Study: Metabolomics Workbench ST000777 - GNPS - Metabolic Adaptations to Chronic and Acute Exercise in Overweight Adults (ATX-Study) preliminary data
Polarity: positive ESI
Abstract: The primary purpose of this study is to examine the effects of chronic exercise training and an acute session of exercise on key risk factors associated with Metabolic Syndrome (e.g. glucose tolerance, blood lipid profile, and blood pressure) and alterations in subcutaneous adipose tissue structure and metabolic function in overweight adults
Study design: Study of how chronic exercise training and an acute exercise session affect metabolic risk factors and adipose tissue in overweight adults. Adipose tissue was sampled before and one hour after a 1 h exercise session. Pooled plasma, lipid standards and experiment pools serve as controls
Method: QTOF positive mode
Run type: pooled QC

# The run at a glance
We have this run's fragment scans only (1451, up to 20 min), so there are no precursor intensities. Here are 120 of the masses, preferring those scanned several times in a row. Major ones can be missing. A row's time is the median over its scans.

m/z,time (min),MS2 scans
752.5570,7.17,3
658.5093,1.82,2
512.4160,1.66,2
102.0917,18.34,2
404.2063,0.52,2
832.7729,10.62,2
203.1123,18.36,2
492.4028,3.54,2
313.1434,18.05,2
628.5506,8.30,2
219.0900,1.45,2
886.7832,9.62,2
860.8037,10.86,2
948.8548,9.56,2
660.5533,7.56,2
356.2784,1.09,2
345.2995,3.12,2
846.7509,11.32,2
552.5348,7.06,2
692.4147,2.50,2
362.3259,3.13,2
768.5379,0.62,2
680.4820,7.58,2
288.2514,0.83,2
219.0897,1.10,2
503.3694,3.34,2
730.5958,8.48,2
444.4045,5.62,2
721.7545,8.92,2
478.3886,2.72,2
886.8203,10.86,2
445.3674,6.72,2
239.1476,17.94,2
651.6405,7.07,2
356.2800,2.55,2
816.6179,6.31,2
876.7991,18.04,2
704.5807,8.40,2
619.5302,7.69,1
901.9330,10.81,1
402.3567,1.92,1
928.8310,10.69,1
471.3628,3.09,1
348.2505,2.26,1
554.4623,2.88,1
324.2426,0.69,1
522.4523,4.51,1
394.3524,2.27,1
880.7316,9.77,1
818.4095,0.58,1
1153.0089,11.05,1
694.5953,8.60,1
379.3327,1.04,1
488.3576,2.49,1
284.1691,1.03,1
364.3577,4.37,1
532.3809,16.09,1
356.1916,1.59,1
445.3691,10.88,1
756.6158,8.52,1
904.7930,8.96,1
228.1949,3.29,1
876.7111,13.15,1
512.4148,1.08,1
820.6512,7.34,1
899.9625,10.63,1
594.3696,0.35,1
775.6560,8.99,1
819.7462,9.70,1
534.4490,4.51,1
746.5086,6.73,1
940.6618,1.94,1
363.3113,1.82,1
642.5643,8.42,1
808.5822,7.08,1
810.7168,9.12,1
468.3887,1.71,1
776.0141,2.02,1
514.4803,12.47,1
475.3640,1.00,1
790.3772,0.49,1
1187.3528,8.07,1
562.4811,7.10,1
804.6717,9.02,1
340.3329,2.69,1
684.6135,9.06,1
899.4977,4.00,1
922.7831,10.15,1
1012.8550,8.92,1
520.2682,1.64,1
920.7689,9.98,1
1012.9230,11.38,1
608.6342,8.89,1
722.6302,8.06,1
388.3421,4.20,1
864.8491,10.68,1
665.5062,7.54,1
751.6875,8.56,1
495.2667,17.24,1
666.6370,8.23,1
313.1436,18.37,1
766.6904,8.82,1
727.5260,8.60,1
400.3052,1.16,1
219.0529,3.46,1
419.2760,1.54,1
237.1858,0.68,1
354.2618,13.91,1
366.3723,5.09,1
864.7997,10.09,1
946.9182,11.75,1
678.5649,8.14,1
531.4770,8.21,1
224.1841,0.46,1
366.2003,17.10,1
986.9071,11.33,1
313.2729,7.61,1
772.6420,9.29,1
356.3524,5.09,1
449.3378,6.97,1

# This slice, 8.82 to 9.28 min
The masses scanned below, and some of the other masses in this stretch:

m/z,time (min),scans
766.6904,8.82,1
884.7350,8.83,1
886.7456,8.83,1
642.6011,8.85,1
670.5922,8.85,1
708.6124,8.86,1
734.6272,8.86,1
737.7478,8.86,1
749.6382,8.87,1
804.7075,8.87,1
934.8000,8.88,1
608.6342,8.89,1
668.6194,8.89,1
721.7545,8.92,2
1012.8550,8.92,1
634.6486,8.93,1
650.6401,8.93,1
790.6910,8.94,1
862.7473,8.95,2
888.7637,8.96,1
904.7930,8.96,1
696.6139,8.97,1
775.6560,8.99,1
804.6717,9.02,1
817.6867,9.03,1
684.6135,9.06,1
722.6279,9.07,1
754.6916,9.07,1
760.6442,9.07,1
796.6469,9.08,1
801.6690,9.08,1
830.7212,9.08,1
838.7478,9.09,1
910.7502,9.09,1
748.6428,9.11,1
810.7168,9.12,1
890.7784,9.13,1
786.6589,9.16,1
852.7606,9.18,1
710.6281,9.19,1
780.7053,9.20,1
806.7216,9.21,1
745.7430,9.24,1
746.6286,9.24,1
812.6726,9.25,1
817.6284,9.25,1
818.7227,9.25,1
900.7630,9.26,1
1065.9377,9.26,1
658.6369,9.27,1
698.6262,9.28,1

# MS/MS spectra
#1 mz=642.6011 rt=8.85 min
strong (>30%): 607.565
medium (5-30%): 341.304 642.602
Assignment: Ion formula probably C39H80NO5+.
Peaks:
341.304 = C21H41O3+
607.565 = C39H75O4+ loss of H2O + NH3
642.602 = precursor

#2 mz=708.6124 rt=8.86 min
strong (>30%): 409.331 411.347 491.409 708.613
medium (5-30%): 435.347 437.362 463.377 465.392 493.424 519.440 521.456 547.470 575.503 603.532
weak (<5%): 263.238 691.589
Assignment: triacylglycerol; TG 40:2; C43H78O6; [M+NH4]+.
Peaks:
263.238 = C18H31O+
409.331 = C25H45O4+
411.347 = C25H47O4+
435.347 = C27H47O4+
437.362 = C27H49O4+
463.377 = C29H51O4+
465.392 = C29H53O4+
491.409 = C31H55O4+
493.424 = C31H57O4+
519.440 = C33H59O4+ loss of C10H23NO2
521.456 = C33H61O4+ loss of C10H21NO2
547.470 = C35H63O4+ loss of C8H19NO2
575.503 = C37H67O4+ loss of C6H15NO2
603.532 = C39H71O4+ loss of C4H11NO2
691.589 = C43H79O6+ loss of NH3
708.613 = precursor

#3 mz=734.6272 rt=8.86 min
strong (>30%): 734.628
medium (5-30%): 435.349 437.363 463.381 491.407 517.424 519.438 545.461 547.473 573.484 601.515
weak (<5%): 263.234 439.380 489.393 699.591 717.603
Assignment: triacylglycerol; TG 42:3; C45H80O6; [M+NH4]+.
Peaks:
435.349 = C27H47O4+
437.363 = C27H49O4+
439.380 = C27H51O4+
489.393 = C31H53O4+
491.407 = C31H55O4+
517.424 = C33H57O4+
547.473 = C35H63O4+ loss of C10H21NO2
699.591 = C45H79O5+ loss of H2O + NH3
717.603 = C45H81O6+ loss of NH3
734.628 = precursor

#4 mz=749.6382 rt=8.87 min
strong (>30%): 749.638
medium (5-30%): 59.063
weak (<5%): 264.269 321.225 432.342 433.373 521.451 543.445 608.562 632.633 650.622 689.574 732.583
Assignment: Ion formula C45H85N2O6+; adduct and structure open. This ion alone may not settle the call.

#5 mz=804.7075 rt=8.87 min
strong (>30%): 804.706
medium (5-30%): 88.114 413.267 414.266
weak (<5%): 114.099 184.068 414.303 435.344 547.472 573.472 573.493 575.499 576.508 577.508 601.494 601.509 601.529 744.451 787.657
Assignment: Ion formula probably C50H94NO6+.

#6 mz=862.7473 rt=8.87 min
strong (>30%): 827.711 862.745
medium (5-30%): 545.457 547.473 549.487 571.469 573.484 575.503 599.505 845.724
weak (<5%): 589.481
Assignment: Ion C53H100NO7+, likely [M+NH4]+ of C53H96O7; structure open. Estimated probability 0.90.
Peaks:
545.457 = C35H61O4+
547.473 = C35H63O4+
549.487 = C35H65O4+
575.503 = C37H67O4+
589.481 = C37H65O5+
827.711 = C53H95O6+ loss of H2O + NH3
845.724 = C53H97O7+ loss of NH3
862.745 = precursor

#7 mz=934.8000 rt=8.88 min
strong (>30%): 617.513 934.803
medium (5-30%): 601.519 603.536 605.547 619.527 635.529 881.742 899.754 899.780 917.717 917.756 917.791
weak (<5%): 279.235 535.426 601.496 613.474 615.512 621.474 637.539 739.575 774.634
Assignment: Formula: undetermined. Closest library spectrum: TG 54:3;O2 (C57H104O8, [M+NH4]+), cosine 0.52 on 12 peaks; too weak to name it.

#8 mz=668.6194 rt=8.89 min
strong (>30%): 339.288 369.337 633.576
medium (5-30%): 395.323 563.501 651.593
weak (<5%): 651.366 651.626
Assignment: diacylglycerol; DG 18:1_20:0; C41H78O5; [M+NH4]+.
Peaks:
339.288 = C21H39O3+
369.337 = C23H45O3+
651.593 = C41H79O5+ loss of NH3

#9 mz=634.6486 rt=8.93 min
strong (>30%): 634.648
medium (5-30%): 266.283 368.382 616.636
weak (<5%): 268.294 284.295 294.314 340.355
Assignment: Ion formula C42H84NO2+; adduct and structure open. Estimated probability 1.00.
Peaks:
266.283 = C18H36N+
284.295 = C18H38NO+
616.636 = C42H82NO+ loss of H2O
634.648 = precursor

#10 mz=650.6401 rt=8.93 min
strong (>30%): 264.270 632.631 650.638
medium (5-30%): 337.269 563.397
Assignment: Tentatively the lipid Cer 42:1;O2 (C42H83NO3, [M+H]+). Estimated probability 0.53.
Peaks:
264.270 = C18H34N+
632.631 = C42H82NO2+ loss of H2O
650.638 = precursor

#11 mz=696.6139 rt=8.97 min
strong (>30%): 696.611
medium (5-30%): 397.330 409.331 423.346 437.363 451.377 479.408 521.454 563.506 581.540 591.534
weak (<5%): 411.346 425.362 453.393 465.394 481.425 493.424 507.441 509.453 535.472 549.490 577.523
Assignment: Ion formula C42H82NO6+; adduct and structure open. Estimated probability 0.93. Class: Glycerolipids.
Peaks:
397.330 = C24H45O4+
409.331 = C25H45O4+
411.346 = C25H47O4+
423.346 = C26H47O4+
425.362 = C26H49O4+
437.363 = C27H49O4+
451.377 = C28H51O4+
453.393 = C28H53O4+
465.394 = C29H53O4+
479.408 = C30H55O4+
481.425 = C30H57O4+
493.424 = C31H57O4+
507.441 = C32H59O4+ loss of C10H23NO2
521.454 = C33H61O4+ loss of C9H21NO2
535.472 = C34H63O4+ loss of C8H19NO2
549.490 = C35H65O4+ loss of C7H17NO2
577.523 = C40H67NO+•
591.534 = C38H71O4+ loss of C4H11NO2
696.611 = precursor

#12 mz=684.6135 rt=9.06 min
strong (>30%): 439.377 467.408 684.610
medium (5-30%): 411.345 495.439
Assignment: Lipid: TG 38:0 (C41H78O6, [M+NH4]+).
Peaks:
411.345 = C25H47O4+
439.377 = C27H51O4+
467.408 = C29H55O4+
495.439 = C31H59O4+ loss of C10H23NO2
684.610 = precursor

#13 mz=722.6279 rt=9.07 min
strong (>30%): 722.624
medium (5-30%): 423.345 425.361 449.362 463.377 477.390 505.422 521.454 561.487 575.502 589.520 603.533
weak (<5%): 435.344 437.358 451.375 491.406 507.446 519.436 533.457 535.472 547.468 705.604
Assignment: Level 3: TG 41:2 | C44H80O6 | [M+NH4]+.
Peaks:
423.345 = C26H47O4+
425.361 = C26H49O4+
449.362 = C28H49O4+
463.377 = C29H51O4+
505.422 = C32H57O4+
521.454 = C33H61O4+
533.457 = C34H61O4+ loss of C10H23NO2
535.472 = C34H63O4+ loss of C10H21NO2
561.487 = C36H65O4+ loss of C8H19NO2
575.502 = C37H67O4+ loss of C7H17NO2
589.520 = C38H69O4+ loss of C6H15NO2
603.533 = C39H71O4+ loss of C5H13NO2
705.604 = C44H81O6+ loss of NH3
722.624 = precursor

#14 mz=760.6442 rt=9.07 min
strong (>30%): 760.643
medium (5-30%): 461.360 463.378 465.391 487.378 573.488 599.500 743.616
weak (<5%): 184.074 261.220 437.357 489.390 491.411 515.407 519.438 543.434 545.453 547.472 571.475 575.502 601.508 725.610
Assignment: [M+NH4]+ of TG 44:4, C47H82O6 (rule-based lipid annotation).
Peaks:
261.220 = C18H29O+
463.378 = C29H51O4+
465.391 = C29H53O4+
487.378 = C31H51O4+
491.411 = C31H55O4+
515.407 = C33H55O4+
545.453 = C35H61O4+
547.472 = C35H63O4+
571.475 = C37H63O4+ loss of C10H23NO2
573.488 = C37H65O4+ loss of C10H21NO2
575.502 = C37H67O4+ loss of C10H19NO2
725.610 = C47H81O5+ loss of H2O + NH3
743.616 = C47H83O6+ loss of NH3
760.643 = precursor

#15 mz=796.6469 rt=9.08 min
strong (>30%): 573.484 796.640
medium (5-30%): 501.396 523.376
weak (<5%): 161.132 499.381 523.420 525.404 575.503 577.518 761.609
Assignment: Ion formula C50H86NO6+; adduct and structure open.

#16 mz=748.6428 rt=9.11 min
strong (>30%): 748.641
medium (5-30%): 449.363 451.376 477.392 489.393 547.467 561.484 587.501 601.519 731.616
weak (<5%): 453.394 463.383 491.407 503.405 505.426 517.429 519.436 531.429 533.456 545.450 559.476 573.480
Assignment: Level 3: TG 43:3 | C46H82O6 | [M+NH4]+.
Peaks:
449.363 = C28H49O4+
451.376 = C28H51O4+
453.394 = C28H53O4+
477.392 = C30H53O4+
489.393 = C31H53O4+
491.407 = C31H55O4+
505.426 = C32H57O4+
531.429 = C33H57NO4+•
533.456 = C34H61O4+
587.501 = C38H67O4+ loss of C8H19NO2
601.519 = C39H69O4+ loss of C7H17NO2
731.616 = C46H83O6+ loss of NH3
748.641 = precursor

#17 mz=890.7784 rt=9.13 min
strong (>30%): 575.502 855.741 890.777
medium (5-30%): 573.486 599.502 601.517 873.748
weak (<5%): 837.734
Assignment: Ion C55H104NO7+, likely [M+NH4]+ of C55H100O7; structure open. Estimated probability 0.97. Class: Glycerolipids.
Peaks:
573.486 = C37H65O4+
575.502 = C37H67O4+
601.517 = C39H69O4+
837.734 = C55H97O5+ loss of 2 H2O + NH3
855.741 = C55H99O6+ loss of H2O + NH3
890.777 = precursor

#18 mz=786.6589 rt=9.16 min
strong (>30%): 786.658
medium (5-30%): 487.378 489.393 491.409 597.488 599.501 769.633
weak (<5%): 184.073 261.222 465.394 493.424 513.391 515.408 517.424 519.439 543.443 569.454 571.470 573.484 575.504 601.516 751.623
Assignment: Level 3: TG 46:5 | C49H84O6 | [M+NH4]+.
Peaks:
261.222 = C18H29O+
465.394 = C29H53O4+
487.378 = C31H51O4+
489.393 = C31H53O4+
491.409 = C31H55O4+
493.424 = C31H57O4+
513.391 = C33H53O4+
515.408 = C33H55O4+
517.424 = C33H57O4+
519.439 = C33H59O4+
543.443 = C35H59O4+
569.454 = C37H61O4+
571.470 = C37H63O4+
575.504 = C37H67O4+
597.488 = C39H65O4+ loss of C10H23NO2
599.501 = C39H67O4+ loss of C10H21NO2
601.516 = C39H69O4+ loss of C10H19NO2
751.623 = C49H83O5+ loss of H2O + NH3
769.633 = C49H85O6+ loss of NH3
786.658 = precursor

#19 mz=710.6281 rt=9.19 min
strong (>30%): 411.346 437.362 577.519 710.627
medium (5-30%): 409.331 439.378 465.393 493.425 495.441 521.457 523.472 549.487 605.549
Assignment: triacylglycerol; TG 40:1; C43H80O6; [M+NH4]+.
Peaks:
409.331 = C25H45O4+
411.346 = C25H47O4+
437.362 = C27H49O4+
439.378 = C27H51O4+
465.393 = C29H53O4+
493.425 = C31H57O4+
495.441 = C31H59O4+
521.457 = C33H61O4+ loss of C10H23NO2
523.472 = C33H63O4+ loss of C10H21NO2
549.487 = C35H65O4+ loss of C8H19NO2
577.519 = C37H69O4+ loss of C6H15NO2
605.549 = C39H73O4+ loss of C4H11NO2
710.627 = precursor

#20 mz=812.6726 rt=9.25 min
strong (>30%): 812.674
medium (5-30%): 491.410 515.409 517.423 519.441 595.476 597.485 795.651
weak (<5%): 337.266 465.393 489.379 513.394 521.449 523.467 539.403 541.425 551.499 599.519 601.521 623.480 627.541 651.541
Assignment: Level 3: TG 48:6 | C51H86O6 | [M+NH4]+.
Peaks:
465.393 = C29H53O4+
491.410 = C31H55O4+
513.394 = C33H53O4+
515.409 = C33H55O4+
517.423 = C33H57O4+
519.441 = C33H59O4+
541.425 = C35H57O4+
597.485 = C39H65O4+
601.521 = C39H69O4+
651.541 = C39H73NO6+•
795.651 = C51H87O6+ loss of NH3
812.674 = precursor

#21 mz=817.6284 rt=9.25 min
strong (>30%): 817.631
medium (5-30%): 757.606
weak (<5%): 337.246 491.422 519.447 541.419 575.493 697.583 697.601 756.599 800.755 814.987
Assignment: Appears at about the same time as scan 20, and together they fit one molecule, C51H86O6, as [M+NH4]+ there and [M+Na]+ here. The ion is then C51H86NaO6+.

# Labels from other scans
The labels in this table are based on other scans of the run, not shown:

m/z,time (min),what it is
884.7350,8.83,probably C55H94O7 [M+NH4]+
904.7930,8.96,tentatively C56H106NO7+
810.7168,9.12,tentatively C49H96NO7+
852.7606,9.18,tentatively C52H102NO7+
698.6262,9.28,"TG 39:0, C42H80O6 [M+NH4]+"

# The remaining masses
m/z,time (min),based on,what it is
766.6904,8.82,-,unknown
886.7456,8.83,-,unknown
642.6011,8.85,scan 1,tentatively C39H80NO5+
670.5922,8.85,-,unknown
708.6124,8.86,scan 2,"TG 40:2, C43H78O6 [M+NH4]+"
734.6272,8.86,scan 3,"TG 42:3, C45H80O6 [M+NH4]+"
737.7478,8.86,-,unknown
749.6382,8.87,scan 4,probably C45H85N2O6+
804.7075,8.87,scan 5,tentatively C50H94NO6+
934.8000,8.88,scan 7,unknown
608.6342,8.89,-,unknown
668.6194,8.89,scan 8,"DG 18:1_20:0, C41H78O5 [M+NH4]+"
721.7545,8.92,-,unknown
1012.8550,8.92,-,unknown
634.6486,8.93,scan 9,C42H84NO2+
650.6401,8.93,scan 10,"tentatively Cer 42:1;O2, C42H83NO3 [M+H]+"
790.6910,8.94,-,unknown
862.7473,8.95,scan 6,probably C53H96O7 [M+NH4]+
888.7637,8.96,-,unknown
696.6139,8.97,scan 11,C42H82NO6+
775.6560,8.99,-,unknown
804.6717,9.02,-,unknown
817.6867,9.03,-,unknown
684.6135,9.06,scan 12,"TG 38:0, C41H78O6 [M+NH4]+"
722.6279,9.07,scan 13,"TG 41:2, C44H80O6 [M+NH4]+"
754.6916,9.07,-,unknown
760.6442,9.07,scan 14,"TG 44:4, C47H82O6 [M+NH4]+"
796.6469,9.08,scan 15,probably C50H86NO6+
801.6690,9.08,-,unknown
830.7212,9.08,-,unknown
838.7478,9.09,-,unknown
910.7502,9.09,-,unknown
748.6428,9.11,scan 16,"TG 43:3, C46H82O6 [M+NH4]+"
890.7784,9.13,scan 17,probably C55H100O7 [M+NH4]+
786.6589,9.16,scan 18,"TG 46:5, C49H84O6 [M+NH4]+"
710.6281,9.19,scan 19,"TG 40:1, C43H80O6 [M+NH4]+"
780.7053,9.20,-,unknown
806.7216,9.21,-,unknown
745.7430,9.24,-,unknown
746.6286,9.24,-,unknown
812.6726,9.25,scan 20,"TG 48:6, C51H86O6 [M+NH4]+"
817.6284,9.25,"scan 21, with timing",probably [M+Na]+ of the molecule that gives 812.6726 (TG 48:6)
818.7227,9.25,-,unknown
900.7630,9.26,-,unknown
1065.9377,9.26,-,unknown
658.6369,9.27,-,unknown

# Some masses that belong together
- At 9.25 min, 2 masses probably come from one molecule, TG 48:6 (C51H86O6): 812.6726 [M+NH4]+ and 817.6284 [M+Na]+.